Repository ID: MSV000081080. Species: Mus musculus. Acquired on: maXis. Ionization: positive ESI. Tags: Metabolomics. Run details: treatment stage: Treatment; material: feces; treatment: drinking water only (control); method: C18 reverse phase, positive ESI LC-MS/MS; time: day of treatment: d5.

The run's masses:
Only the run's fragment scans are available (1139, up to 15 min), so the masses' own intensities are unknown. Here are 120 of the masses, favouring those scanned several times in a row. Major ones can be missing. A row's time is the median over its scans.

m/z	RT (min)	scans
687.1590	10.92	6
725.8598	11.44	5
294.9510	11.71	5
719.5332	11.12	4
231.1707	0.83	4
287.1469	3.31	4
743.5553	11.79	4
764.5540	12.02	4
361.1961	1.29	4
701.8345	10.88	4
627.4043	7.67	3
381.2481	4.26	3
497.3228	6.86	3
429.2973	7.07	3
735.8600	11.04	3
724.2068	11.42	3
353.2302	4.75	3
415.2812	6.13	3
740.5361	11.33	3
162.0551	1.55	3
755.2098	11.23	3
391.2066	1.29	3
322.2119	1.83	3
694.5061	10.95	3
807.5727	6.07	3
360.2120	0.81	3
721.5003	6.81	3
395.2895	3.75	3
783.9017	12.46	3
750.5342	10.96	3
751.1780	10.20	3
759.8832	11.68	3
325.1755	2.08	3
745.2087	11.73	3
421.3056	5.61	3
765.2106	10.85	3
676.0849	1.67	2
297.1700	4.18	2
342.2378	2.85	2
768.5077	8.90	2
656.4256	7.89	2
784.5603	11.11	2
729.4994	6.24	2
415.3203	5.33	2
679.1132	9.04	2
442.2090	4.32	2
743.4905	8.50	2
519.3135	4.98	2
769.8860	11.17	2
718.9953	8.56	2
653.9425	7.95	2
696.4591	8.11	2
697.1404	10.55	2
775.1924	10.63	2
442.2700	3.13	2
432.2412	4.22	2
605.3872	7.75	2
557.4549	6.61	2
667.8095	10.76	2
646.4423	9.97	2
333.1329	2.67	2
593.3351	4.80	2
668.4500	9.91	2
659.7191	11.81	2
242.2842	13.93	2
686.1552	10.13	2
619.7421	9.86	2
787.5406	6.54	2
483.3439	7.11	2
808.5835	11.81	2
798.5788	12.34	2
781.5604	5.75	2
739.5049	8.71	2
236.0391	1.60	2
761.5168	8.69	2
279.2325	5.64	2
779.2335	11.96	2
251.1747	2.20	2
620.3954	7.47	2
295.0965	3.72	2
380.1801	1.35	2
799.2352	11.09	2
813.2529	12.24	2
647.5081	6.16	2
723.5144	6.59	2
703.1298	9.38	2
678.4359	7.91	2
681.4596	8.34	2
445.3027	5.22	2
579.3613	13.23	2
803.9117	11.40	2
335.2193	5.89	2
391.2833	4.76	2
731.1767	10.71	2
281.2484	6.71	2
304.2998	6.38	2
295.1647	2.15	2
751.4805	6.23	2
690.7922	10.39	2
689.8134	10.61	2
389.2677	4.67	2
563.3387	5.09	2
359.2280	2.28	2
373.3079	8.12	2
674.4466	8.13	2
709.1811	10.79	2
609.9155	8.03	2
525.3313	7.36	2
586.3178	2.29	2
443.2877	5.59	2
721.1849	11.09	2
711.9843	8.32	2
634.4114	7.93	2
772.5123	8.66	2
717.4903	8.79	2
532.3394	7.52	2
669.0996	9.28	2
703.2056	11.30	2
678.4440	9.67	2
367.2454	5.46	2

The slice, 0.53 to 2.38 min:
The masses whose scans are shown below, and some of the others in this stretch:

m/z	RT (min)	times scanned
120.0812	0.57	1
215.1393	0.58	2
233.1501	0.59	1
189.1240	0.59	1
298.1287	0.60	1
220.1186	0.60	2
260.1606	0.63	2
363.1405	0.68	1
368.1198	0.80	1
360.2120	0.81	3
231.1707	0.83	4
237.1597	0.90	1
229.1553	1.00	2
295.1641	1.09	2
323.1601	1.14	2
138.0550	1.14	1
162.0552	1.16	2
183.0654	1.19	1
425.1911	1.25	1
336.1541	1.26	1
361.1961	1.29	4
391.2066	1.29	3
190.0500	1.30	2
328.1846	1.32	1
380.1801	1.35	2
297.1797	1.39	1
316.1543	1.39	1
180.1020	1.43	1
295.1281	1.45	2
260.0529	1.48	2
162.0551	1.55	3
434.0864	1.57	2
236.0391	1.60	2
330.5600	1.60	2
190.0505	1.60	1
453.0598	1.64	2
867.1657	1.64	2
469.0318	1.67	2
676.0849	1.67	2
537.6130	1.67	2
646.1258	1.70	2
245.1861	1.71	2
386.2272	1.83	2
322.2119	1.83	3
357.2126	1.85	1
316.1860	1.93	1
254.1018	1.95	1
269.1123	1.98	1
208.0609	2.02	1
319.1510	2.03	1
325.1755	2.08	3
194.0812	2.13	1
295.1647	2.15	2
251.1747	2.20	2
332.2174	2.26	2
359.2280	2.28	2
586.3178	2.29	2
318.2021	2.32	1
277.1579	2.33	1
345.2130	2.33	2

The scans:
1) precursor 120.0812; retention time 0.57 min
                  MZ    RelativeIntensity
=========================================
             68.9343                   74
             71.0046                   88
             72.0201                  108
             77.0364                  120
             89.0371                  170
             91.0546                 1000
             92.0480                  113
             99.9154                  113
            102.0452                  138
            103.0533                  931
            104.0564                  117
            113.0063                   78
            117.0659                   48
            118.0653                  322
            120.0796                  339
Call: Ion formula C8H10N+; adduct and structure open. (p = 1.00).
Peak assignments:
  89.0371 C7H5+ (CH5N lost)
  91.0546 C7H7+ (CH3N lost)
  92.0480 C6H6N+ (C2H4 lost)
  103.0533 C8H7+ (NH3 lost)
  120.0796 C8H10N+ (precursor)

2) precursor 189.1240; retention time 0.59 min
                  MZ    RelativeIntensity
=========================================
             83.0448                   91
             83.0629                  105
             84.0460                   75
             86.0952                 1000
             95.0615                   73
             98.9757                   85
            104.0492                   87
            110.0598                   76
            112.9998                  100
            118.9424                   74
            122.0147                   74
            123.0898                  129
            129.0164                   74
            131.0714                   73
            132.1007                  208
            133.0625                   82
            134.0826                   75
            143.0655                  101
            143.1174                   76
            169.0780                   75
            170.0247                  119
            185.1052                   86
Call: C8H17N2O3+; most likely C8H16N2O3 as [M+H]+. No structure assigned. (p = 0.90). Likely class: Carboxylic acids and derivatives.
Peak assignments:
  84.0460 C4H6NO+
  86.0952 C5H12N+
  95.0615 C5H7N2+
  104.0492 C7H6N+
  110.0598 C6H8NO+
  123.0898 C7H11N2+
  131.0714 C6H11O3+ (C2H6N2 lost)
  132.1007 C6H14NO2+ (C2H3NO lost)
  133.0625 C4H9N2O3+ (C4H8 lost)
  134.0826 C5H12NO3+ (C3H5N lost)
  143.1174 C7H15N2O+ (CH2O2 lost)

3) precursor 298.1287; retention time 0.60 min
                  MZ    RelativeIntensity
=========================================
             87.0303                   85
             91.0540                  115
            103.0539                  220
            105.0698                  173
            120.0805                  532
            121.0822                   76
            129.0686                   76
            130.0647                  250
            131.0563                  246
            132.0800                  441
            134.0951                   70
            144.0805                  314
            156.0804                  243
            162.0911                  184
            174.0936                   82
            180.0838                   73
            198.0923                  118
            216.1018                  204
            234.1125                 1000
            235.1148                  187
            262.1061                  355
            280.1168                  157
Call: C14H20NO6+; most likely C14H19NO6 as [M+H]+. No structure assigned. (p = 0.99). Likely class: Carboxylic acids and derivatives.
Structure candidates for C14H19NO6 [M+H]+, most likely first:
  O=C(O)C(Cc1ccccc1)NCC1(O)OCC(O)C1O (0.28)
  O=CC(NC(Cc1ccccc1)C(=O)O)C(O)C(O)CO (in silico) (0.05)
  O=C(O)C(Cc1ccccc1)N=CC(O)C(O)C(O)CO (in silico) (0.03)
  not listed (0.64)
Peak assignments:
  91.0540 C7H7+
  103.0539 C8H7+
  105.0698 C8H9+
  120.0805 C8H10N+
  129.0686 C10H9+
  130.0647 C9H8N+
  132.0800 C9H10N+
  134.0951 C9H12N+
  144.0805 C10H10N+
  156.0804 C11H10N+
  162.0911 C10H12NO+
  198.0923 C13H12NO+
  216.1018 C13H14NO2+
  234.1125 C13H16NO3+ (CH2O2 + H2O lost)
  262.1061 C14H16NO4+ (2 H2O lost)
  280.1168 C14H18NO5+ (H2O lost)

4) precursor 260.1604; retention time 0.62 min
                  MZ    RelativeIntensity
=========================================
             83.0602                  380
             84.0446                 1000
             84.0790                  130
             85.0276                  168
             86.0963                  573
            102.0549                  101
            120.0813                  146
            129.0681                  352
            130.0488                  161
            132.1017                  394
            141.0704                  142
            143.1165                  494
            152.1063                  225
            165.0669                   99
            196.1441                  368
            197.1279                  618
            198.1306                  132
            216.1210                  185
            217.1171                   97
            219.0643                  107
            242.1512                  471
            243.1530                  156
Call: C11H22N3O4+; most likely C11H21N3O4 as [M+H]+. No structure assigned. (p = 0.92). Likely class: Carboxylic acids and derivatives.
Structure candidates for C11H21N3O4 [M+H]+, most likely first:
  Gln-Leu, CC(C)CC(NC(=O)C(N)CCC(N)=O)C(=O)O (0.54)
  Gln-Ile, CCC(C)C(NC(=O)C(N)CCC(N)=O)C(=O)O (0.05)
  not listed (0.41)
Peak assignments:
  83.0602 C4H7N2+
  84.0446 C4H6NO+
  84.0790 C5H10N+
  85.0276 C4H5O2+
  86.0963 C5H12N+
  102.0549 C4H8NO2+
  120.0813 C8H10N+
  129.0681 C10H9+
  130.0488 C5H8NO3+
  132.1017 C6H14NO2+
  143.1165 C7H15N2O+
  152.1063 C9H14NO+
  165.0669 C8H9N2O2+
  196.1441 C10H18N3O+ (CH2O2 + H2O lost)
  197.1279 C10H17N2O2+ (CH5NO2 lost)
  216.1210 C10H18NO4+ (CH4N2 lost)
  217.1171 C9H17N2O4+ (C2H5N lost)
  242.1512 C11H20N3O3+ (H2O lost)

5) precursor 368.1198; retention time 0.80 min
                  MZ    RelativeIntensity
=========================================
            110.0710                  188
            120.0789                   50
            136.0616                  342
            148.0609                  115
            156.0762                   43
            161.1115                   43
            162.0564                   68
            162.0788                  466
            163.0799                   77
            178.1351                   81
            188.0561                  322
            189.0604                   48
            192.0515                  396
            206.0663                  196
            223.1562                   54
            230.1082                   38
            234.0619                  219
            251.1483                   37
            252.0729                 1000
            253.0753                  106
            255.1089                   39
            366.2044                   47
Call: C14H18N5O7+; most likely C14H17N5O7 as [M+H]+. No structure assigned. (p = 0.94). Likely class: Purine nucleosides.
Structure candidates for C14H17N5O7 [M+H]+, most likely first:
  O=C(O)CC(Nc1ncnc2c1ncn2C1CC(O)C(CO)O1)C(=O)O (in silico) (0.21)
  not listed (0.79)
Peak assignments:
  110.0710 C5H8N3+
  120.0789 C8H10N+
  156.0762 C6H10N3O2+
  162.0564 C9H8NO2+
  188.0561 C8H6N5O+
  252.0729 C9H10N5O4+

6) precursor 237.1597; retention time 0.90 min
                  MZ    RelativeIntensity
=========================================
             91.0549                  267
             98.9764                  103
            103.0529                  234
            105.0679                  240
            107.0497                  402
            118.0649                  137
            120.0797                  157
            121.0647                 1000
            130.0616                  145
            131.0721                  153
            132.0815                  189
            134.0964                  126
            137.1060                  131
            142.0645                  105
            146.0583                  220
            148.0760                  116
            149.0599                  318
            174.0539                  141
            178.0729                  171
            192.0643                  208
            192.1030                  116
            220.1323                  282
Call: Ion formula probably C13H21N2O2+. (p = 0.54).
Peak assignments:
  91.0549 C7H7+
  103.0529 C8H7+
  105.0679 C8H9+
  107.0497 C7H7O+
  118.0649 C8H8N+
  120.0797 C8H10N+
  121.0647 C8H9O+
  132.0815 C9H10N+
  134.0964 C9H12N+
  137.1060 C8H13N2+
  142.0645 C10H8N+
  148.0760 C9H10NO+ (C4H11NO lost)
  149.0599 C9H9O2+ (C4H12N2 lost)
  192.1030 C11H14NO2+ (C2H7N lost)
  220.1323 C13H18NO2+ (NH3 lost)

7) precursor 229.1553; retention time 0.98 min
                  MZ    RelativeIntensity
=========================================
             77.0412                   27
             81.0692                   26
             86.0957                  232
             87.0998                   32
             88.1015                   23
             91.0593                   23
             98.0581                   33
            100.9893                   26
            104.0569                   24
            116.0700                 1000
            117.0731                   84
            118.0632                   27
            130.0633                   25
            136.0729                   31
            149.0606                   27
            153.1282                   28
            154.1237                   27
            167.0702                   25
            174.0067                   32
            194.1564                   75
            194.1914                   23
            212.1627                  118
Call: C11H21N2O3+; most likely C11H20N2O3 as [M+H]+. No structure assigned. (p = 0.92). Likely class: Carboxylic acids and derivatives.
Peak assignments:
  86.0957 C5H12N+
  116.0700 C5H10NO2+

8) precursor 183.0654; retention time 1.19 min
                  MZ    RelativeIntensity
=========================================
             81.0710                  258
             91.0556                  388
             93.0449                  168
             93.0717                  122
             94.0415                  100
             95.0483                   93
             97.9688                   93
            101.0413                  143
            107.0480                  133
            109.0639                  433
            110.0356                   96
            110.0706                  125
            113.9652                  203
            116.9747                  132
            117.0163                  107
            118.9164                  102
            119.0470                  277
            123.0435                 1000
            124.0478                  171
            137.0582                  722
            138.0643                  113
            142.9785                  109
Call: Ion formula C9H11O4+; adduct and structure open. (p = 1.00).
Peak assignments:
  81.0710 C6H9+
  91.0556 C7H7+ (C2H4O4 lost)
  95.0483 C6H7O+ (C3H4O3 lost)
  107.0480 C7H7O+ (C2H4O3 lost)
  109.0639 C7H9O+ (C2H2O3 lost)
  117.0163 C4H5O4+ (C5H6 lost)
  123.0435 C7H7O2+ (C2H4O2 lost)
  137.0582 C8H9O2+ (CH2O2 lost)

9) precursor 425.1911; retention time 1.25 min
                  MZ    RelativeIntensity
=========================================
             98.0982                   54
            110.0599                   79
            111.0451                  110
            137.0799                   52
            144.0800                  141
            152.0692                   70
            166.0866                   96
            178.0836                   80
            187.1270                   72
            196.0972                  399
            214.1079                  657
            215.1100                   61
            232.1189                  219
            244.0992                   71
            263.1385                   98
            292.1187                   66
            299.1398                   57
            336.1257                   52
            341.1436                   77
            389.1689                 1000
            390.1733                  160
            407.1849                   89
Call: C20H29N2O8+; most likely C20H28N2O8 as [M+H]+. No structure assigned. (p = 0.93). Likely class: Carboxylic acids and derivatives.
Structure candidates for C20H28N2O8 [M+H]+, most likely first:
  O=C(O)C(Cc1ccccc1)NC(=O)C1CCCN1CC(=O)C(O)C(O)C(O)CO (in silico) (0.18)
  O=C(O)C(Cc1ccccc1)NC(=O)C1CCCN1CC1(O)OC(CO)C(O)C1O (in silico) (0.06)
  not listed (0.76)
Peak assignments:
  98.0982 C6H12N+
  110.0599 C6H8NO+
  111.0451 C6H7O2+
  137.0799 C5H13O4+
  144.0800 C10H10N+
  152.0692 C8H10NO2+
  166.0866 C9H12NO2+
  196.0972 C10H14NO3+
  214.1079 C10H16NO4+
  232.1189 C10H18NO5+
  263.1385 C14H19N2O3+
  292.1187 C15H18NO5+
  299.1398 C17H19N2O3+
  336.1257 C20H18NO4+
  389.1689 C20H25N2O6+ (2 H2O lost)
  407.1849 C20H27N2O7+ (H2O lost)

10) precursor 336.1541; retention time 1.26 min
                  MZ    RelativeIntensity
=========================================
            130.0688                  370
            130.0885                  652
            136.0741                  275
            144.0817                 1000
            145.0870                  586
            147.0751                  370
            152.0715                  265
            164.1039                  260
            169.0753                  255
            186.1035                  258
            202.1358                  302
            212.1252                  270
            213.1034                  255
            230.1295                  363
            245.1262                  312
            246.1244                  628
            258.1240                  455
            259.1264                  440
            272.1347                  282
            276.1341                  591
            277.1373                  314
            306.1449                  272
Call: Mass differences fit CH2O to 306.1449, C2H4O2 to 276.1341.

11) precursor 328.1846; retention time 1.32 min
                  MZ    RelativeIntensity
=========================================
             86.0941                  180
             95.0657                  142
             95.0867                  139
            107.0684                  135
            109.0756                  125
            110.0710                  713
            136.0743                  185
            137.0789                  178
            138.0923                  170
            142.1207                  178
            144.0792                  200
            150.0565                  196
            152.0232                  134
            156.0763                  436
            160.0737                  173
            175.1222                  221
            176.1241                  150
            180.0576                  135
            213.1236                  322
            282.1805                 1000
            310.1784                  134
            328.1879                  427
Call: Candidate ion formulas, none certain: C15H26N3O5+, score 0.34. Mass differences fit CH2O2 to 282.1805. Fragments with one fitting formula: 107.0684 C4H11O3+, 95.0867 C7H11+.

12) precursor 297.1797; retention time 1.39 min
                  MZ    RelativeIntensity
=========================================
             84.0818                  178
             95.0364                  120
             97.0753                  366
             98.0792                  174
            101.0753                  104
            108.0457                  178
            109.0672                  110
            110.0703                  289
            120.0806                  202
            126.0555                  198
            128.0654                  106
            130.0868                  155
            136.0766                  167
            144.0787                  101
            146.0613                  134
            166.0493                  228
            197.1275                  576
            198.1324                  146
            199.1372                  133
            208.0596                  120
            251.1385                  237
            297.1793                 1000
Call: Mass differences fit C2H6O to 251.1385. Fragments with one fitting formula: 84.0818 C5H10N+.

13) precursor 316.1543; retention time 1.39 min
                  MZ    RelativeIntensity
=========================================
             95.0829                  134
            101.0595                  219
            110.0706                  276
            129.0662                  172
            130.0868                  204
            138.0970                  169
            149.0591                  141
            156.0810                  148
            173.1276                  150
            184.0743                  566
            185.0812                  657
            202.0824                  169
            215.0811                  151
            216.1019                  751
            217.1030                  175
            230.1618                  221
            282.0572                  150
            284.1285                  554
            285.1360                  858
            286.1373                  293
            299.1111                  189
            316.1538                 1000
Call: Mass differences fit CH4O to 284.1285.

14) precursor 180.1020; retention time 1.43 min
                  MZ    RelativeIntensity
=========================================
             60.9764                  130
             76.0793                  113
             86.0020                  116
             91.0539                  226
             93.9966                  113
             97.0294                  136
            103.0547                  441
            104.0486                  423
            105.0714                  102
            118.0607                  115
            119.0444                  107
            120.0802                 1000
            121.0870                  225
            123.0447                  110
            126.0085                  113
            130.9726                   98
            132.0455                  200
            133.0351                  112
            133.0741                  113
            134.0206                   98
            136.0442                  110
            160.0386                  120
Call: C10H14NO2+; most likely C10H13NO2 as [M+H]+. No structure assigned. (p = 0.90).
Structure candidates for C10H13NO2 [M+H]+, most likely first:
  Methyl l-phenylalaninate, COC(=O)C(N)Cc1ccccc1 (0.10)
  not listed (0.90)
Peak assignments:
  91.0539 C7H7+ (C3H7NO2 lost)
  97.0294 C5H5O2+ (C5H9N lost)
  103.0547 C8H7+ (C2H7NO2 lost)
  104.0486 C7H6N+ (C3H8O2 lost)
  105.0714 C8H9+ (C2H5NO2 lost)
  120.0802 C8H10N+ (C2H4O2 lost)
  123.0447 C7H7O2+ (C3H7N lost)
  132.0455 C8H6NO+

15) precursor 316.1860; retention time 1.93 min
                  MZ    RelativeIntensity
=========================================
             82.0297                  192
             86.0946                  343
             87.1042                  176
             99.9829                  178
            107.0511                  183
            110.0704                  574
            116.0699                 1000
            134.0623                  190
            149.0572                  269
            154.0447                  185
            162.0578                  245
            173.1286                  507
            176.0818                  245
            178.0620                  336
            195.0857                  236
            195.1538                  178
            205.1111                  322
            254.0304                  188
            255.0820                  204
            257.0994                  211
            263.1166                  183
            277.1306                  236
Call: Candidate ion formulas, none certain: C14H26N3O5+, score 0.10. Fragments with one fitting formula: 116.0699 C5H10NO2+, 86.0946 C5H12N+, 82.0297 C4H4NO+.

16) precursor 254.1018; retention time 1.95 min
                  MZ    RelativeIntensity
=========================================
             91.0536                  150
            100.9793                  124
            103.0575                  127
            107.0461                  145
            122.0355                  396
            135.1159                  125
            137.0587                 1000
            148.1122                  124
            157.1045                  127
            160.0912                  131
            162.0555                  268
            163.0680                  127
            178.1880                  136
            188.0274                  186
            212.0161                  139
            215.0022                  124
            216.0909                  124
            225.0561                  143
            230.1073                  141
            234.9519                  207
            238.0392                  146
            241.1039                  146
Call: Ion formula probably C12H16NO5+. Some main peaks are unassigned, so the spectrum may be mixed.

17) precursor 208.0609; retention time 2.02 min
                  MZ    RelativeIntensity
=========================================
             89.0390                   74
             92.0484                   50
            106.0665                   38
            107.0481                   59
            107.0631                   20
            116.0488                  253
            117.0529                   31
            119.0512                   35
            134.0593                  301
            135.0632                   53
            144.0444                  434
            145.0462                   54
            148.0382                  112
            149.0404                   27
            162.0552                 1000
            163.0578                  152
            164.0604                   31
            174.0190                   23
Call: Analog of 2-oxo-1,2,3,4-tetrahydroquinoline-4-carboxylic acid (O=C1CC(C(=O)O)c2ccccc2N1); mass difference +15.9949, +O. (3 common, 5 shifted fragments) Likely C10H9NO4, observed as [M+H]+. Treat the relationship as a lead only.
Peak assignments:
  107.0481 C7H7O+
  134.0593 C8H8NO+ (C2H2O3 lost)
  144.0444 C9H6NO+ (CH2O2 + H2O lost)
  148.0382 C8H6NO2+ (C2H4O2 lost)
  162.0552 C9H8NO2+ (CH2O2 lost)

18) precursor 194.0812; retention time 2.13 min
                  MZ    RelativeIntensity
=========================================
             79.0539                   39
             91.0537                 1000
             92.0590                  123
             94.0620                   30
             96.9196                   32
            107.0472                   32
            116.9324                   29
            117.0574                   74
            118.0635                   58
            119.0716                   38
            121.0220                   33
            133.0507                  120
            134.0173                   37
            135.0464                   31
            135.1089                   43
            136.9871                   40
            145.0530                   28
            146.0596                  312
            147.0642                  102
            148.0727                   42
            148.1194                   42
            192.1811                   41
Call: C10H12NO3+; most likely C10H11NO3 as [M+H]+. No structure assigned. (p = 0.90).
Peak assignments:
  91.0537 C7H7+
  118.0635 C8H8N+ (C2H4O3 lost)
  146.0596 C9H8NO+ (CH4O2 lost)

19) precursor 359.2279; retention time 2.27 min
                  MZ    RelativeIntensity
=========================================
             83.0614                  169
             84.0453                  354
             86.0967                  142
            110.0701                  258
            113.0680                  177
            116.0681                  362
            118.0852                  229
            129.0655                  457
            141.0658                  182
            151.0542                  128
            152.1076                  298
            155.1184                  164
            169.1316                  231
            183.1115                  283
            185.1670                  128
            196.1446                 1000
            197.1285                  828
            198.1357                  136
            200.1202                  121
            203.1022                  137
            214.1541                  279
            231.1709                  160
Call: C16H31N4O5+; most likely C16H30N4O5 as [M+H]+. No structure assigned. (p = 0.91).
Structure candidates for C16H30N4O5 [M+H]+, most likely first:
  Gln-Leu-Val, CC(C)CC(NC(=O)C(N)CCC(N)=O)C(=O)NC(C(=O)O)C(C)C (0.14)
  Gln-Ile-Val, CCC(C)C(NC(=O)C(N)CCC(N)=O)C(=O)NC(C(=O)O)C(C)C (0.04)
  not listed (0.82)
Peak assignments:
  83.0614 C4H7N2+
  84.0453 C4H6NO+
  86.0967 C5H12N+
  110.0701 C5H8N3+
  118.0852 C5H12NO2+
  129.0655 C5H9N2O2+
  141.0658 C6H9N2O2+
  151.0542 C12H7+
  152.1076 C9H14NO+
  155.1184 C8H15N2O+
  169.1316 C9H17N2O+
  183.1115 C9H15N2O2+
  196.1446 C10H18N3O+
  197.1285 C10H17N2O2+
  203.1022 C8H15N2O4+
  214.1541 C10H20N3O2+
  231.1709 C11H23N2O3+

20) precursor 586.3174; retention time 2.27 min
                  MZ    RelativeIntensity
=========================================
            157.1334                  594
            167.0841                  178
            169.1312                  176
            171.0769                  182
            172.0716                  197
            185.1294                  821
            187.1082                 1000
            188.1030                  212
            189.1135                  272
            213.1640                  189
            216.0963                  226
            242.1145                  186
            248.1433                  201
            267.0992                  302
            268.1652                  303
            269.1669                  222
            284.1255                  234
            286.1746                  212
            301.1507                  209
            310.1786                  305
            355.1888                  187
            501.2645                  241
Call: C25H44N7O9+; most likely C25H43N7O9 as [M+H]+. No structure assigned. This scan alone may not settle the call. (p = 0.85).
Peak assignments:
  157.1334 C8H17N2O+
  167.0841 C13H11+
  171.0769 C7H11N2O3+
  172.0716 C6H10N3O3+
  185.1294 C9H17N2O2+
  187.1082 C8H15N2O3+
  188.1030 C7H14N3O3+
  213.1640 C16H21+
  268.1652 C13H22N3O3+
  269.1669 C17H21N2O+
  501.2645 C21H37N6O8+ (C4H7NO lost)

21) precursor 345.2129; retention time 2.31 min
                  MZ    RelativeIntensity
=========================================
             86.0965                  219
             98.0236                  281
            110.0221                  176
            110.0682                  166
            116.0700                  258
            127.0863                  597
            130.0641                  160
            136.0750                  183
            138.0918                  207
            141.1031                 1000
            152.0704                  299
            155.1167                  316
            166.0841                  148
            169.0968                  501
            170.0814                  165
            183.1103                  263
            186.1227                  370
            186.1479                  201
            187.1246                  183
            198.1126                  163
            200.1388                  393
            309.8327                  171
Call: C15H29N4O5+; most likely C15H28N4O5 as [M+H]+. No structure assigned. This scan alone may not settle the call. (p = 0.92).
Structure candidates for C15H28N4O5 [M+H]+, most likely first:
  Asn-Val-Leu, CC(C)CC(NC(=O)C(NC(=O)C(N)CC(N)=O)C(C)C)C(=O)O (0.17)
  Asn-Val-Ile, CCC(C)C(NC(=O)C(NC(=O)C(N)CC(N)=O)C(C)C)C(=O)O (0.05)
  not listed (0.78)
Peak assignments:
  86.0965 C5H12N+
  98.0236 C4H4NO2+
  116.0700 C5H10NO2+
  127.0863 C6H11N2O+
  130.0641 C9H8N+
  136.0750 C8H10NO+
  138.0918 C8H12NO+
  141.1031 C7H13N2O+
  152.0704 C8H10NO2+
  155.1167 C8H15N2O+
  169.0968 C8H13N2O2+
  170.0814 C8H12NO3+
  183.1103 C4H15N4O4+
  186.1227 C8H16N3O2+
  186.1479 C10H20NO2+
  198.1126 C10H16NO3+
  200.1388 C9H18N3O2+

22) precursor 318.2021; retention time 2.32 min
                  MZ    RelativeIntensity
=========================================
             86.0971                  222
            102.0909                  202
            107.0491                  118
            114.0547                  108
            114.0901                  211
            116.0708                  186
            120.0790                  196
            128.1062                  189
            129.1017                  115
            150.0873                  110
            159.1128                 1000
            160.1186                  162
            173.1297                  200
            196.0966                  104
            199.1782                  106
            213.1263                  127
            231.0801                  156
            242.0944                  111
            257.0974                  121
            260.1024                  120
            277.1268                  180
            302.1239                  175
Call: Ion formula probably C14H28N3O5+. This scan alone may not settle the call. (p = 0.76).
Structure candidates for C14H27N3O5 [M+H]+, most likely first:
  Ser-Val-Ile, CCC(C)C(NC(=O)C(NC(=O)C(N)CO)C(C)C)C(=O)O (0.11)
  Ser-Ile-Val, CCC(C)C(NC(=O)C(N)CO)C(=O)NC(C(=O)O)C(C)C (0.08)
  Ser-Leu-Val, CC(C)CC(NC(=O)C(N)CO)C(=O)NC(C(=O)O)C(C)C (0.06)
  Leu-Ser-Val, CC(C)CC(N)C(=O)NC(CO)C(=O)NC(C(=O)O)C(C)C (0.04)
  Ser-Val-Leu, CC(C)CC(NC(=O)C(NC(=O)C(N)CO)C(C)C)C(=O)O (0.03)
  not listed (0.68)
Peak assignments:
  86.0971 C5H12N+
  102.0909 C5H12NO+
  107.0491 C7H7O+
  114.0547 C5H8NO2+
  114.0901 C6H12NO+
  116.0708 C5H10NO2+
  120.0790 C8H10N+
  128.1062 C7H14NO+
  129.1017 C6H13N2O+
  150.0873 C4H12N3O3+
  159.1128 C7H15N2O2+
  173.1297 C8H17N2O2+
  199.1782 C11H23N2O+

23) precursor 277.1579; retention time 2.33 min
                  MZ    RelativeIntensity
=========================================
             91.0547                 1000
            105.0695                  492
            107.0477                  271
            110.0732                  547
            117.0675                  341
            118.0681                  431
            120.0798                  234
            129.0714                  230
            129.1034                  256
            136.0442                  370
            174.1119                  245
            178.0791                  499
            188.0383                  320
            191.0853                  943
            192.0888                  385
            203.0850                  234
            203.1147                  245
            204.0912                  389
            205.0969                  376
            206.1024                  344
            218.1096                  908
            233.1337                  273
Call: Candidate ion formulas, none certain: C12H25N2O3S+, score 0.30.

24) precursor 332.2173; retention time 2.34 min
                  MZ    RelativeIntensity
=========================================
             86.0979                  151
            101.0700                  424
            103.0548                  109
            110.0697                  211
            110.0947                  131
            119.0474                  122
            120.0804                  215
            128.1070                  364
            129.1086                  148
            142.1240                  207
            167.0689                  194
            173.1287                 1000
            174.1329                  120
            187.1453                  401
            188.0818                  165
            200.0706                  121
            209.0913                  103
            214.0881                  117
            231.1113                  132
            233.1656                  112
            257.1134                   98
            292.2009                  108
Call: C15H30N3O5+; most likely C15H29N3O5 as [M+H]+. No structure assigned. This scan alone may not settle the call. (p = 0.90).
Structure candidates for C15H29N3O5 [M+H]+, most likely first:
  Thr-Val-Ile, CCC(C)C(NC(=O)C(NC(=O)C(N)C(C)O)C(C)C)C(=O)O (0.15)
  Thr-Val-Leu, CC(C)CC(NC(=O)C(NC(=O)C(N)C(C)O)C(C)C)C(=O)O (0.14)
  not listed (0.71)
Peak assignments:
  86.0979 C5H12N+
  101.0700 C4H9N2O+
  103.0548 C8H7+
  110.0697 C5H8N3+
  110.0947 C7H12N+
  120.0804 C8H10N+
  128.1070 C7H14NO+
  142.1240 C8H16NO+
  167.0689 C9H11O3+
  173.1287 C8H17N2O2+
  187.1453 C9H19N2O2+
  233.1656 C14H21N2O+

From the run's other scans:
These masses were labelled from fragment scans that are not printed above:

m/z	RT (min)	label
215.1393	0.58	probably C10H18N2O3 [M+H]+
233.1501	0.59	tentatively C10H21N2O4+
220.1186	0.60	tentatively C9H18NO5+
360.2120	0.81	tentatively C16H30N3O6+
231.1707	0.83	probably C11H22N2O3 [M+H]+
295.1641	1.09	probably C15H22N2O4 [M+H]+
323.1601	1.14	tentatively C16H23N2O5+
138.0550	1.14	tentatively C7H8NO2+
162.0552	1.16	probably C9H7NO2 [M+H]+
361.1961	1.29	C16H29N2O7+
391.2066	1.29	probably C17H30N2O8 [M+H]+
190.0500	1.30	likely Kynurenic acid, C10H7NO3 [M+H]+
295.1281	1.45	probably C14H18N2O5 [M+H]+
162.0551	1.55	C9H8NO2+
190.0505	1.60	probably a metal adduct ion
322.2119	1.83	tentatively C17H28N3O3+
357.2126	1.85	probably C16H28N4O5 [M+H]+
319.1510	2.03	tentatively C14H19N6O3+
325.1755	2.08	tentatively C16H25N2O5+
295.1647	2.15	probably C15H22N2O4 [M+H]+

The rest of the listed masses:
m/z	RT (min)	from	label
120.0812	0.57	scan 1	C8H10N+
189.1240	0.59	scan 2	probably C8H16N2O3 [M+H]+
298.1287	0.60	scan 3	probably C14H19NO6 [M+H]+
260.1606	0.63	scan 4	probably C11H21N3O4 [M+H]+
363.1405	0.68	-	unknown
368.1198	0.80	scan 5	probably C14H17N5O7 [M+H]+
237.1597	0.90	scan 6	tentatively C13H21N2O2+
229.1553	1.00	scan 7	probably C11H20N2O3 [M+H]+
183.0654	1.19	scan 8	C9H11O4+
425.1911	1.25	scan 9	probably C20H28N2O8 [M+H]+
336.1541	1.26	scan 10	unknown
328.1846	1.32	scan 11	unknown
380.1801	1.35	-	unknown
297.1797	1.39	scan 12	unknown
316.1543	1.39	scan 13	unknown
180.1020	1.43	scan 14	probably C10H13NO2 [M+H]+
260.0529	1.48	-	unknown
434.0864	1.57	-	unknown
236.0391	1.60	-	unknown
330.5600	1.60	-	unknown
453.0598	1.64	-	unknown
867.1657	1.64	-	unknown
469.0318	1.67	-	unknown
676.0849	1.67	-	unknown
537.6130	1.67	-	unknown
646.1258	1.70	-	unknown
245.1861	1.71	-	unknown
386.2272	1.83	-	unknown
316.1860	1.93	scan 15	unknown
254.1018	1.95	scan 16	tentatively C12H16NO5+ (the spectrum may be mixed)
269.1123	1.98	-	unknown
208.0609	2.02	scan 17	probably C10H9NO4 [M+H]+
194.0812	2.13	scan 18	probably C10H11NO3 [M+H]+
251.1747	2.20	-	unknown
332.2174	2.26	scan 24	probably C15H29N3O5 [M+H]+
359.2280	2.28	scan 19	probably C16H30N4O5 [M+H]+
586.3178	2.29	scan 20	probably C25H43N7O9 [M+H]+
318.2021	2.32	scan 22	tentatively C14H28N3O5+
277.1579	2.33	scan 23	unknown
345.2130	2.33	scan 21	probably C15H28N4O5 [M+H]+